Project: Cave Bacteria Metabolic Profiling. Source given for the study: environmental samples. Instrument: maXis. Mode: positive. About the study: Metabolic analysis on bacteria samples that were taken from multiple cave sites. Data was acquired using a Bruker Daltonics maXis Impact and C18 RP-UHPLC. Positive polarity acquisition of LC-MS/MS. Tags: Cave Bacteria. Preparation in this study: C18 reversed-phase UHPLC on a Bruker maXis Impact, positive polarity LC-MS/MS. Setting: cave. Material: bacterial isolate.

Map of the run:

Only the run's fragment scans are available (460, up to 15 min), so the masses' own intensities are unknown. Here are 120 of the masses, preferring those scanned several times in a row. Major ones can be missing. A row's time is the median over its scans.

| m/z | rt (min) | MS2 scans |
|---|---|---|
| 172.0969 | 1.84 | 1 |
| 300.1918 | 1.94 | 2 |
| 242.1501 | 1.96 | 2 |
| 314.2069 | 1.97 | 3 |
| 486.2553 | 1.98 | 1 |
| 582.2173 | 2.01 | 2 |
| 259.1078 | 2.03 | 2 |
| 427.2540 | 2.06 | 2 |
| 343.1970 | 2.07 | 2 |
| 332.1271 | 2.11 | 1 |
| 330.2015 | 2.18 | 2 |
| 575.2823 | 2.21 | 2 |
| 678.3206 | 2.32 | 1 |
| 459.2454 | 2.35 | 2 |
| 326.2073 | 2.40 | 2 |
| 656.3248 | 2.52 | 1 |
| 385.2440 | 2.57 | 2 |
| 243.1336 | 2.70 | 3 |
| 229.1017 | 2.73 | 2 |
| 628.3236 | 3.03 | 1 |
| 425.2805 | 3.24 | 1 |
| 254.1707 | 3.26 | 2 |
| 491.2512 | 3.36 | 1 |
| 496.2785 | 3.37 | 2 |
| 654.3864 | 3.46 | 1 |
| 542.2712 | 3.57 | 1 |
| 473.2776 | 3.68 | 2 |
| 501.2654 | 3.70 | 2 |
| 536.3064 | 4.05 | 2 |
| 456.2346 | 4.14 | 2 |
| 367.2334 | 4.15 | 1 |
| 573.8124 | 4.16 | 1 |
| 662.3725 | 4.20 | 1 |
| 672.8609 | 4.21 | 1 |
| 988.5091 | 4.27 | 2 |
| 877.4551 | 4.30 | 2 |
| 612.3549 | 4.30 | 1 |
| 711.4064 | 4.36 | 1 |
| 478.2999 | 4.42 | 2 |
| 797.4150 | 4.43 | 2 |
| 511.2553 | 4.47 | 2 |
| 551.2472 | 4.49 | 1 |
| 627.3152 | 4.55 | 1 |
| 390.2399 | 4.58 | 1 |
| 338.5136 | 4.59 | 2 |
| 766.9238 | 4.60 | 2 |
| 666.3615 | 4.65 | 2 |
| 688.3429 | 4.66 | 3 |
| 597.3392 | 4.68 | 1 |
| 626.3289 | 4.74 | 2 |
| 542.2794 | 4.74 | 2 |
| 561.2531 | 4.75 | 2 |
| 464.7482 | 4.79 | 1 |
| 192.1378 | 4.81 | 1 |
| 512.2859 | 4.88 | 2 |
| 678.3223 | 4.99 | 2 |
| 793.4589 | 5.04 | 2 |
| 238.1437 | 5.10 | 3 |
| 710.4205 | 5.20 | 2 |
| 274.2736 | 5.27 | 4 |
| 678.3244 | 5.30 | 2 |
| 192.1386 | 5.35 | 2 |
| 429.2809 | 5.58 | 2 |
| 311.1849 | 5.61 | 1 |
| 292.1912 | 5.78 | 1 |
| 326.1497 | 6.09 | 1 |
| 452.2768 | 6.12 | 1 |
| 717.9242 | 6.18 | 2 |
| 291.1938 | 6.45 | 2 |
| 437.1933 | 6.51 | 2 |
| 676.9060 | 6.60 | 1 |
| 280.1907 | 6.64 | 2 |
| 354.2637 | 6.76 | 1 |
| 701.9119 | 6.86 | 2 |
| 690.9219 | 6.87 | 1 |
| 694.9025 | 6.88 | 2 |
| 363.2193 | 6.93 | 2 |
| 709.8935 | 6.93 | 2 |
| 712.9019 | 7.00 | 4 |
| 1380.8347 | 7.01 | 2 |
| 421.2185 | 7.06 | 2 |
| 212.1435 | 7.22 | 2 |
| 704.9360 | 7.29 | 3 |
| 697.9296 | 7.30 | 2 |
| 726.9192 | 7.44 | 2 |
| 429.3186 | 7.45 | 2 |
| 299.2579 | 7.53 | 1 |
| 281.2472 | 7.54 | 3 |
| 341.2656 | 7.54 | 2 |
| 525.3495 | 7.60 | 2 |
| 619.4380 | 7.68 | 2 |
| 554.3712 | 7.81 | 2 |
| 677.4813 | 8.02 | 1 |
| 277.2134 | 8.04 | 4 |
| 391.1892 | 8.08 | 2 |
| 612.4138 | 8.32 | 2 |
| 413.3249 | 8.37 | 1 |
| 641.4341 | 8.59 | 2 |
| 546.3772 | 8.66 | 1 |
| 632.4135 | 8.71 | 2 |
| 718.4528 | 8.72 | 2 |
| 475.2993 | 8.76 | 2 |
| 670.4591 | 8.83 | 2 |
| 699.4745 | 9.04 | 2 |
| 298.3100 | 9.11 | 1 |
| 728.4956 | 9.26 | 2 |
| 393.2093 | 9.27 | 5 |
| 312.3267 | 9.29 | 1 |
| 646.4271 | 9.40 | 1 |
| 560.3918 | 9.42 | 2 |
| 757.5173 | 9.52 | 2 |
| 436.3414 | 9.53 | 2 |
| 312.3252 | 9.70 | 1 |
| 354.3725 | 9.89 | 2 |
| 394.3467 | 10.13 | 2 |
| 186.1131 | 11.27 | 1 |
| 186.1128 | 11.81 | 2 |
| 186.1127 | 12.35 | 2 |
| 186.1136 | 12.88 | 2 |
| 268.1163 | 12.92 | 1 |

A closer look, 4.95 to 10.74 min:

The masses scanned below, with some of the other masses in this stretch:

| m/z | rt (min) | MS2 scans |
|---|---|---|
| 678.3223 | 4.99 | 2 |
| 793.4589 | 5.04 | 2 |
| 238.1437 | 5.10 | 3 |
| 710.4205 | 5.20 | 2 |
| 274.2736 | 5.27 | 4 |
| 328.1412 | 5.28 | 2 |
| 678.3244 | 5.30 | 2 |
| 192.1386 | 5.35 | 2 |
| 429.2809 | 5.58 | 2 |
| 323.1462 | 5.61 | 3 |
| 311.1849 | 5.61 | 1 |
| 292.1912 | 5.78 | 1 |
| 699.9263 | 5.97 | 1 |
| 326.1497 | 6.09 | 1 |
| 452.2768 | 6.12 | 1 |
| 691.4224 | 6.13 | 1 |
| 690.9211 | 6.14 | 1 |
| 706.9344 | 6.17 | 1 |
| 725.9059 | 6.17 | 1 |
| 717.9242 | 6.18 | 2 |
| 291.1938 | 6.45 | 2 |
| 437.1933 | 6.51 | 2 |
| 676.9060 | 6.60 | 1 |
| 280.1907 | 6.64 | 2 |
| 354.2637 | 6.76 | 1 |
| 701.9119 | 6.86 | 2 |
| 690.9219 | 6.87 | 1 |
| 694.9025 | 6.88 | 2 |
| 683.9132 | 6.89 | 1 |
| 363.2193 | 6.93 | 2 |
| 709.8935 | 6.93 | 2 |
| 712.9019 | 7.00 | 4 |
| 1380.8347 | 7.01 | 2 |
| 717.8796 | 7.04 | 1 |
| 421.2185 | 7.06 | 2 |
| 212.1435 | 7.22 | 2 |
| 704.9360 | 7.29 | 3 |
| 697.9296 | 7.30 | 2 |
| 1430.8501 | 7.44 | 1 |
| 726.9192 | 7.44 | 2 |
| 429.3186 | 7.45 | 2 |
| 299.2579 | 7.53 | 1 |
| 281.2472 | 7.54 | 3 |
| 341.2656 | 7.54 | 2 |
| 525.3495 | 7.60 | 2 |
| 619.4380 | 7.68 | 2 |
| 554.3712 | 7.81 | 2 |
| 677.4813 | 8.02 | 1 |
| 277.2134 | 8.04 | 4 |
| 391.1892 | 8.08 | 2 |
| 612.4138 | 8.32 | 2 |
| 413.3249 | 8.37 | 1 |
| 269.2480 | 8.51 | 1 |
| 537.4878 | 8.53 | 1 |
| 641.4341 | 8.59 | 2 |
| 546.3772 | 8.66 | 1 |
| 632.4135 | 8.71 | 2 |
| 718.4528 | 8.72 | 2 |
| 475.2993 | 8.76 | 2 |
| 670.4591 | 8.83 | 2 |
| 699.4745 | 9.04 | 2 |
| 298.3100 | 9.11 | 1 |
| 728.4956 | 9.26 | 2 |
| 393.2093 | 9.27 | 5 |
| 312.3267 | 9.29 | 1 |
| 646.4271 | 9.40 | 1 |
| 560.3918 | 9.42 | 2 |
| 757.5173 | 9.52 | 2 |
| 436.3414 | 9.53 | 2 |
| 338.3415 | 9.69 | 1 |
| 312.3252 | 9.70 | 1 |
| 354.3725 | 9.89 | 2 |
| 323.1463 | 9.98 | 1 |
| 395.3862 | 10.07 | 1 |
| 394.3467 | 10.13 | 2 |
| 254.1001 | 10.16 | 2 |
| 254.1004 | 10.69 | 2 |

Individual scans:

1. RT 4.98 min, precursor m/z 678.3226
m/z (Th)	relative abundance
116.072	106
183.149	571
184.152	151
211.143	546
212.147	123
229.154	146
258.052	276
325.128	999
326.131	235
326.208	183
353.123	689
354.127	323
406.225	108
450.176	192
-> Fragments with one fitting formula: 116.072 C5H10NO2+.

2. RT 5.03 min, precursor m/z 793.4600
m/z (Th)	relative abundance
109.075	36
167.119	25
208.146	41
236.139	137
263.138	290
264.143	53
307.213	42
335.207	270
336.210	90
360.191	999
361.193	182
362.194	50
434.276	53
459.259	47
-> Ion formula probably C41H61N8O8+.
Peak assignments: 208.146: C11H18N3O+; 236.139: C12H18N3O2+

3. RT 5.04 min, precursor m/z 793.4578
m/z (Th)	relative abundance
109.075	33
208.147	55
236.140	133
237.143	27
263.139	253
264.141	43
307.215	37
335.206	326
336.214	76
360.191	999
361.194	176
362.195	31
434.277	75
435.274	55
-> Ion formula probably C41H61N8O8+.
Peak assignments: 236.140: C12H18N3O2+

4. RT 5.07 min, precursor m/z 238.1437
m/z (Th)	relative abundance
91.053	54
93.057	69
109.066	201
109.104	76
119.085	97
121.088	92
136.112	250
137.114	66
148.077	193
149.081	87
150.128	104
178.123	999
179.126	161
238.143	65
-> C13H20NO3+; most likely C13H19NO3 as [M+H]+. No structure assigned.
Peak assignments: 91.053: C7H7+; 109.066: C7H9O+; 119.085: C9H11+; 136.112: C9H14N+; 148.077: C9H10NO+ loss of C4H10O2; 150.128: C10H16N+ loss of C3H4O3; 178.123: C11H16NO+ loss of C2H4O2; 238.143: C13H20NO3+ (precursor)

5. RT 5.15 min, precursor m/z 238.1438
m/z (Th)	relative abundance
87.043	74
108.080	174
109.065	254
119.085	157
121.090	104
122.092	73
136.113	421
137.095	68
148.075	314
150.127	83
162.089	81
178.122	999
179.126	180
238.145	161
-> C13H20NO3+; most likely C13H19NO3 as [M+H]+. No structure assigned. This scan alone may not settle the call.
Peak assignments: 87.043: C4H7O2+; 108.080: C7H10N+; 109.065: C7H9O+; 119.085: C9H11+; 136.113: C9H14N+; 137.095: C9H13O+; 148.075: C9H10NO+ loss of C4H10O2; 150.127: C10H16N+ loss of C3H4O3; 178.122: C11H16NO+ loss of C2H4O2; 238.145: C13H20NO3+ (precursor)

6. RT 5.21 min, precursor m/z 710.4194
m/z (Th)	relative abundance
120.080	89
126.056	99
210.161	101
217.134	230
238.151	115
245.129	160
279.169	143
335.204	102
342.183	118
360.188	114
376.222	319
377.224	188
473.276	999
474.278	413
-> Unknown.

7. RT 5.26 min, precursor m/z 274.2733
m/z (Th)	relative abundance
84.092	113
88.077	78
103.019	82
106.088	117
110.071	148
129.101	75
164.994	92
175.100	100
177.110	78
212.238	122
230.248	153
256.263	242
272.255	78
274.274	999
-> Ion formula probably C16H36NO2+.

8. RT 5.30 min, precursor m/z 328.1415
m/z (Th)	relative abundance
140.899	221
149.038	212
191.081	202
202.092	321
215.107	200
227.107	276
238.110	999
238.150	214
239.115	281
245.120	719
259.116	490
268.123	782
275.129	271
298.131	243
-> Precursor loses CH2O to 298.131, C2H4O2 to 268.123.

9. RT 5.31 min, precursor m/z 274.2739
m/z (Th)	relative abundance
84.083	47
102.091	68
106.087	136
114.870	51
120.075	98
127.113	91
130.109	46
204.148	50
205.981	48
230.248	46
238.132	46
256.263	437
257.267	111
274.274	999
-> Ion formula probably C16H36NO2+.
Chance of each structure: Palmitic acid, CCCCCCCCCCCCCCCC(=O)O as [M+NH4]+ (29%); Lauryldiethanolamine, CCCCCCCCCCCCN(CCO)CCO as [M+H]+ (9%); not listed (62%)
Peak assignments: 84.083: C5H10N+; 102.091: C5H12NO+; 106.087: C4H12NO2+; 127.113: C8H15O+; 230.248: C14H32NO+ loss of C2H4O; 256.263: C16H34NO+ loss of H2O; 274.274: C16H36NO2+ (precursor)

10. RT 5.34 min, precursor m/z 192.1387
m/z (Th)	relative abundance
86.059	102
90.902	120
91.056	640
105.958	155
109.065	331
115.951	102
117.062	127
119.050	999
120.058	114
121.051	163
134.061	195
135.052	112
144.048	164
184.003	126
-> C12H18NO+; most likely C12H17NO as [M+H]+. No structure assigned. Likely class: Benzene and substituted derivatives.
Chance of each structure for C12H17NO [M+H]+: DEET, CCN(CC)C(=O)c1cccc(C)c1 (34%); N,N-diethyl-2-methylbenzamide, CCN(CC)C(=O)c1ccccc1C (4%); not listed (62%)
Peak assignments: 86.059: C4H8NO+; 91.056: C7H7+; 109.065: C7H9O+ loss of C5H9N; 119.050: C8H7O+ loss of C4H11N; 134.061: C8H8NO+ loss of C4H10

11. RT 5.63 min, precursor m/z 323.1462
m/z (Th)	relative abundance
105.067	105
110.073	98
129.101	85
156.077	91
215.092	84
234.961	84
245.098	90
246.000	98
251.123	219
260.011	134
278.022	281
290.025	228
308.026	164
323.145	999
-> Precursor loses C6H6 to 245.098.

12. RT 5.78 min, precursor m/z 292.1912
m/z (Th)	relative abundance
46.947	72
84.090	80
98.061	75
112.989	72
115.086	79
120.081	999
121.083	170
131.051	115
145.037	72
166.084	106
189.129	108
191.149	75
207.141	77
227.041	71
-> C17H26NO3+; most likely C17H25NO3 as [M+H]+. No structure assigned. Likely class: Carboxylic acids and derivatives.
Chance of each structure for C17H25NO3 [M+H]+: Phe-C8:0, CCCCCCCC(=O)NC(Cc1ccccc1)C(=O)O (27%); not listed (73%)
Peak assignments: 98.061: C5H8NO+; 120.081: C8H10N+; 189.129: C13H17O+

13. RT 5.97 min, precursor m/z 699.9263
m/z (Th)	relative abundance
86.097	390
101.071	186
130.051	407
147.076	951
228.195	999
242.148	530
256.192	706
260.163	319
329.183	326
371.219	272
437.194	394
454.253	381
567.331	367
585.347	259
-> Fragments with one fitting formula: 101.071 C4H9N2O+, 86.097 C5H12N+.

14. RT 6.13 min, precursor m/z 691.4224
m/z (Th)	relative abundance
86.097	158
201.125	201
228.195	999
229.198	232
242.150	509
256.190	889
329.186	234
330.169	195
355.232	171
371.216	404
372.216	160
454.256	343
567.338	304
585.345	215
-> Fragments with one fitting formula: 86.097 C5H12N+.

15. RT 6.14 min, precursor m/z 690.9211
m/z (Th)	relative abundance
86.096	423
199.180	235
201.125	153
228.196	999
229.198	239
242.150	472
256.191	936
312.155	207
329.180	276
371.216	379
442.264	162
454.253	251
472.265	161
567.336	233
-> Fragments with one fitting formula: 86.096 C5H12N+.

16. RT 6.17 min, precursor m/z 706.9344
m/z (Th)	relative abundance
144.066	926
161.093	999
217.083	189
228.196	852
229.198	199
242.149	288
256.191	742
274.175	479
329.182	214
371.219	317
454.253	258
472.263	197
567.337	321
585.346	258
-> Not annotated.

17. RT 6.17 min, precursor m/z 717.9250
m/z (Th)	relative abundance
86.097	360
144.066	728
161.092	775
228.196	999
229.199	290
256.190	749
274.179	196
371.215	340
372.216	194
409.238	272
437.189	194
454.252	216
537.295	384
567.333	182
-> Fragments with one fitting formula: 86.097 C5H12N+.

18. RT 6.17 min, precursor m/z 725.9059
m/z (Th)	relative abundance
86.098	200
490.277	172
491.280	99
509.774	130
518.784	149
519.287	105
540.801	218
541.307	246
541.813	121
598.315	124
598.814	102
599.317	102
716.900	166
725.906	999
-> Fragments with one fitting formula: 86.098 C5H12N+.

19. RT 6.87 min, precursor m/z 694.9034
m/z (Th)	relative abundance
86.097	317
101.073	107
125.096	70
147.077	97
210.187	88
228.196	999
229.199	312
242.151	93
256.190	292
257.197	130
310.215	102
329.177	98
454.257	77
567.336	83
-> Fragments with one fitting formula: 101.073 C4H9N2O+, 86.097 C5H12N+.

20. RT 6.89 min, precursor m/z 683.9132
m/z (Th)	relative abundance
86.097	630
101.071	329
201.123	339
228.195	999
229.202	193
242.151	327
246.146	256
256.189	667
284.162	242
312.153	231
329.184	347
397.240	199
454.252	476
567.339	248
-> Fragments with one fitting formula: 101.071 C4H9N2O+, 86.097 C5H12N+.

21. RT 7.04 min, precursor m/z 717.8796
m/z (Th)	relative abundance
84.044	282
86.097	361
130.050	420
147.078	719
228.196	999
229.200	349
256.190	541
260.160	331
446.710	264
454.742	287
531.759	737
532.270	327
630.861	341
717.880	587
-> Fragments with one fitting formula: 86.097 C5H12N+.

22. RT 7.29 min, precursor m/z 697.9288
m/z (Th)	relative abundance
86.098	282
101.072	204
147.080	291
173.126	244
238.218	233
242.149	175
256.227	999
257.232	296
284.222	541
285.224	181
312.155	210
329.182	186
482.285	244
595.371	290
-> Fragments with one fitting formula: 101.072 C4H9N2O+, 86.098 C5H12N+.

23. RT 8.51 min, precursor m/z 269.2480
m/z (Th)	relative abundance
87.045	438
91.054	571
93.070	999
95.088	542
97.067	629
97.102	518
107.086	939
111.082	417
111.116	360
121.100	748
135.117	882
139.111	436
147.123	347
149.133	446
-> The ion is C17H33O2+.
Peak assignments: 87.045: C4H7O2+; 91.054: C7H7+; 93.070: C7H9+; 95.088: C7H11+; 97.067: C6H9O+; 97.102: C7H13+; 107.086: C8H11+; 111.082: C7H11O+; 111.116: C8H15+; 121.100: C9H13+; 135.117: C10H15+; 139.111: C9H15O+

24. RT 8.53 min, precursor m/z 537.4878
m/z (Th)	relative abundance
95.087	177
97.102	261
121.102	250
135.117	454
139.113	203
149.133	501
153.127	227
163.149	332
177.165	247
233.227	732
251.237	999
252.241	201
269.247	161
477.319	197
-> The ion is C34H65O4+.
Peak assignments: 95.087: C7H11+; 97.102: C7H13+; 121.102: C9H13+; 135.117: C10H15+; 139.113: C9H15O+; 149.133: C11H17+; 153.127: C10H17O+; 163.149: C12H19+; 177.165: C13H21+; 233.227: C17H29+; 251.237: C17H31O+; 269.247: C17H33O2+

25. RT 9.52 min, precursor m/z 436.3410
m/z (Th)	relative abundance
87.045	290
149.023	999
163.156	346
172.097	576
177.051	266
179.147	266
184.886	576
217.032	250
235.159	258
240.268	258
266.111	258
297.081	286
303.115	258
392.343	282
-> Ion formula probably C26H46NO4+. Much of the strong signal is not assigned to this ion.

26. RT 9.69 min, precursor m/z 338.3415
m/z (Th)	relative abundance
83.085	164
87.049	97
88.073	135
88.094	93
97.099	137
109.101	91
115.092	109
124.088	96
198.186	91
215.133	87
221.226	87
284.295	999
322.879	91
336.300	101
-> Ion formula probably C22H44NO+.
Chance of each structure for C22H43NO [M+H]+: N-but-3-enyloctadecanamide, C=CCCNC(=O)CCCCCCCCCCCCCCCCC (20%); not listed (80%)
Peak assignments: 83.085: C6H11+; 109.101: C8H13+; 198.186: C12H24NO+; 221.226: C16H29+; 284.295: C18H38NO+ loss of C4H6

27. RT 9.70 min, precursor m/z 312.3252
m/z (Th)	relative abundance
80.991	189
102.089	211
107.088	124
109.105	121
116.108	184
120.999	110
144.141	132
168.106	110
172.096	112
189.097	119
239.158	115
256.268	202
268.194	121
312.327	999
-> Ion formula probably C20H42NO+. This scan alone may not settle the call. Much of the strong signal is not assigned to this ion.

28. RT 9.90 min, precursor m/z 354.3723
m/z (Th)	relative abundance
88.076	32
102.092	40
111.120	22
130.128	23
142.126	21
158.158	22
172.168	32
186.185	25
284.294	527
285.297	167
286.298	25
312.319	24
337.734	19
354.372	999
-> [M+H]+ of C23H47NO; a weak lead is amylamine-C18:0, CCCCCCCCCCCCCCCCCC(=O)NCCCCC or something close to it.
Chance of each structure for C23H47NO [M+H]+: amylamine-C18:0, CCCCCCCCCCCCCCCCCC(=O)NCCCCC (20%); N-(3-methylbutyl)octadecanamide, CCCCCCCCCCCCCCCCCC(=O)NCCC(C)C (11%); not listed (69%)
Peak assignments: 88.076: C4H10NO+; 102.092: C5H12NO+; 172.168: C10H22NO+; 186.185: C11H24NO+; 284.294: C18H38NO+ loss of C5H10; 354.372: C23H48NO+ (precursor)

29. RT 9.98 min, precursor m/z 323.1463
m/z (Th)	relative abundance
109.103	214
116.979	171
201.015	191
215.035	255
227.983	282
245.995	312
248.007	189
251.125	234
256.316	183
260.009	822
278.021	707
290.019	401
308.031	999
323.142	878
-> Fragments with one fitting formula: 109.103 C8H13+.

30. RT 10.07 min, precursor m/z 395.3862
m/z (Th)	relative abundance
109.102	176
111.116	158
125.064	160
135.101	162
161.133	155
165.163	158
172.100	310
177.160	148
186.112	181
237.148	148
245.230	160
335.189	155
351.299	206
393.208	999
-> Fragments with one fitting formula: 135.101 C6H15O3+, 111.116 C8H15+, 109.102 C8H13+.

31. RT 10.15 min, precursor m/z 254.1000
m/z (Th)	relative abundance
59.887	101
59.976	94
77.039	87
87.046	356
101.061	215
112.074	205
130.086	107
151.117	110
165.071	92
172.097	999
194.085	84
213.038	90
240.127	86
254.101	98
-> Ion formula probably C10H17NNaO5+. This scan alone may not settle the call.
Peak assignments: 77.039: C6H5+; 87.046: C4H7O2+; 101.061: C5H9O2+; 130.086: C6H12NO2+; 172.097: C8H14NO3+ loss of C2H3NaO2; 254.101: C10H17NNaO5+ (precursor)

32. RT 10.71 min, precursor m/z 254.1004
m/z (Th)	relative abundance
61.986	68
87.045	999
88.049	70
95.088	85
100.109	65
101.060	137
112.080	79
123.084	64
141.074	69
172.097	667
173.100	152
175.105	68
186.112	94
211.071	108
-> Tentatively 2-[acetyl(2-acetyloxyethyl)amino]ethyl acetate, CC(=O)OCCN(CCOC(C)=O)C(C)=O (C10H17NO5, [M+Na]+).
Chance of each structure for C10H17NO5 [M+Na]+: 2-[acetyl(2-acetyloxyethyl)amino]ethyl acetate, CC(=O)OCCN(CCOC(C)=O)C(C)=O (58%); not listed (42%)
Peak assignments: 87.045: C4H7O2+; 101.060: C5H9O2+; 172.097: C8H14NO3+ loss of C2H3NaO2

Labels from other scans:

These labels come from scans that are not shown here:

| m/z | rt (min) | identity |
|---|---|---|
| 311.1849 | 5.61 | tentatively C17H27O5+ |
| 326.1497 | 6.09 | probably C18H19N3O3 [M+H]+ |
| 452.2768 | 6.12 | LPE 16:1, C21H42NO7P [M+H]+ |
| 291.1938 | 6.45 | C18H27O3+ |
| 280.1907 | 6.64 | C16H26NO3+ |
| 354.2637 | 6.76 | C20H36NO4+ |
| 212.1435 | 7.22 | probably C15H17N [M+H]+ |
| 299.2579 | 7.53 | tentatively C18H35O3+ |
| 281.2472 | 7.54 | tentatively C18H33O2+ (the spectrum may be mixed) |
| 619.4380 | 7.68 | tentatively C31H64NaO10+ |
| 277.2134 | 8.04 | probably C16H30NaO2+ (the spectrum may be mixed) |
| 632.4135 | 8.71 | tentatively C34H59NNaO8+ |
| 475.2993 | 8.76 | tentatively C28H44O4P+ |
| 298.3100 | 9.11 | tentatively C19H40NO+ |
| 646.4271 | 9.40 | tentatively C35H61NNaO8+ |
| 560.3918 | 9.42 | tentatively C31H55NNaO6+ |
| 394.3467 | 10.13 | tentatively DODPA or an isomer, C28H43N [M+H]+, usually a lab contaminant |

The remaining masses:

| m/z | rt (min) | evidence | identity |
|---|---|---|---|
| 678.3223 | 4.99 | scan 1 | unlabelled |
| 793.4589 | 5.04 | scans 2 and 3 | tentatively C41H61N8O8+ |
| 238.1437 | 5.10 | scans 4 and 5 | probably C13H19NO3 [M+H]+ |
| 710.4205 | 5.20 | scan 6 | unlabelled |
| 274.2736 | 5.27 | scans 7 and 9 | tentatively C16H36NO2+ |
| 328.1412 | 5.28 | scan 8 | unlabelled |
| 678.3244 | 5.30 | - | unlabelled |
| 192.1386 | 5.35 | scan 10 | probably C12H17NO [M+H]+ |
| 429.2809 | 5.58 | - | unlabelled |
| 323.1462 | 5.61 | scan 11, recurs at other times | unlabelled (perhaps background, or a peak's tail) |
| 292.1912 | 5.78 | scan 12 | probably C17H25NO3 [M+H]+ |
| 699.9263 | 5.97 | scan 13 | unlabelled |
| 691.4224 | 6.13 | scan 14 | unlabelled |
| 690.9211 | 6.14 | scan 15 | unlabelled |
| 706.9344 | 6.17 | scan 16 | unlabelled |
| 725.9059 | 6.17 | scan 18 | unlabelled |
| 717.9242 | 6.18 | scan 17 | unlabelled |
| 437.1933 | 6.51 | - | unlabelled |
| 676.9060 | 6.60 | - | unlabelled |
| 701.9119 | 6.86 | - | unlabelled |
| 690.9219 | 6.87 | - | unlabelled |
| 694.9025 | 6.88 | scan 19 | unlabelled |
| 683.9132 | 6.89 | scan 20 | unlabelled |
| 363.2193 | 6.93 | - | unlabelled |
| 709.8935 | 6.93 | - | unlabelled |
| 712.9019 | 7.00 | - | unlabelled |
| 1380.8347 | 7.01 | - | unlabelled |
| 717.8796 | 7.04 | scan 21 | unlabelled |
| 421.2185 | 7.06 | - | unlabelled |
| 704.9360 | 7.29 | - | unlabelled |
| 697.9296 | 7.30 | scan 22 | unlabelled |
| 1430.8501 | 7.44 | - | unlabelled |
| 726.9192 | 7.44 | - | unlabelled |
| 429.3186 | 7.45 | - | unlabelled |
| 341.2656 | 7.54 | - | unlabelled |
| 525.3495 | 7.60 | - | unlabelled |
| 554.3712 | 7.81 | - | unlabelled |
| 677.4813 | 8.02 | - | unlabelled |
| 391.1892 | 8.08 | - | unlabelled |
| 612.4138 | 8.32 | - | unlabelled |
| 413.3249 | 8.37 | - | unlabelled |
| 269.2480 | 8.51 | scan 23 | C17H33O2+ |
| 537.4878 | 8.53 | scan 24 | C34H65O4+ |
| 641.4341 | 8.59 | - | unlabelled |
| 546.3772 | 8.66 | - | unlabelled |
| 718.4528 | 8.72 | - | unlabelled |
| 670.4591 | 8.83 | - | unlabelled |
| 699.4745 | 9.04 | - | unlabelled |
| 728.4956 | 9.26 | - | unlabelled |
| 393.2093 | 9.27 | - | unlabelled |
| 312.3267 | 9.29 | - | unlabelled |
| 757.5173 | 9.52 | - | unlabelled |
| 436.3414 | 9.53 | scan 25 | tentatively C26H46NO4+ (the spectrum may be mixed) |
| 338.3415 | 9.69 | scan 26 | tentatively C22H44NO+ |
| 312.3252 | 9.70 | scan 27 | tentatively C20H42NO+ (the spectrum may be mixed) |
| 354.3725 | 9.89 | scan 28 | tentatively amylamine-C18:0 or an isomer, C23H47NO [M+H]+ |
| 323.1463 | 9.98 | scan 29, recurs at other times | unlabelled (perhaps background, or a peak's tail) |
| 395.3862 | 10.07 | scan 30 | unlabelled |
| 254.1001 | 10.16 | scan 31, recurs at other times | tentatively C10H17NNaO5+ (perhaps background, or a peak's tail) |
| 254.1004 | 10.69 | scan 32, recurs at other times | tentatively 2-[acetyl(2-acetyloxyethyl)amino]ethyl acetate, C10H17NO5 [M+Na]+, usually a lab contaminant (perhaps background, or a peak's tail) |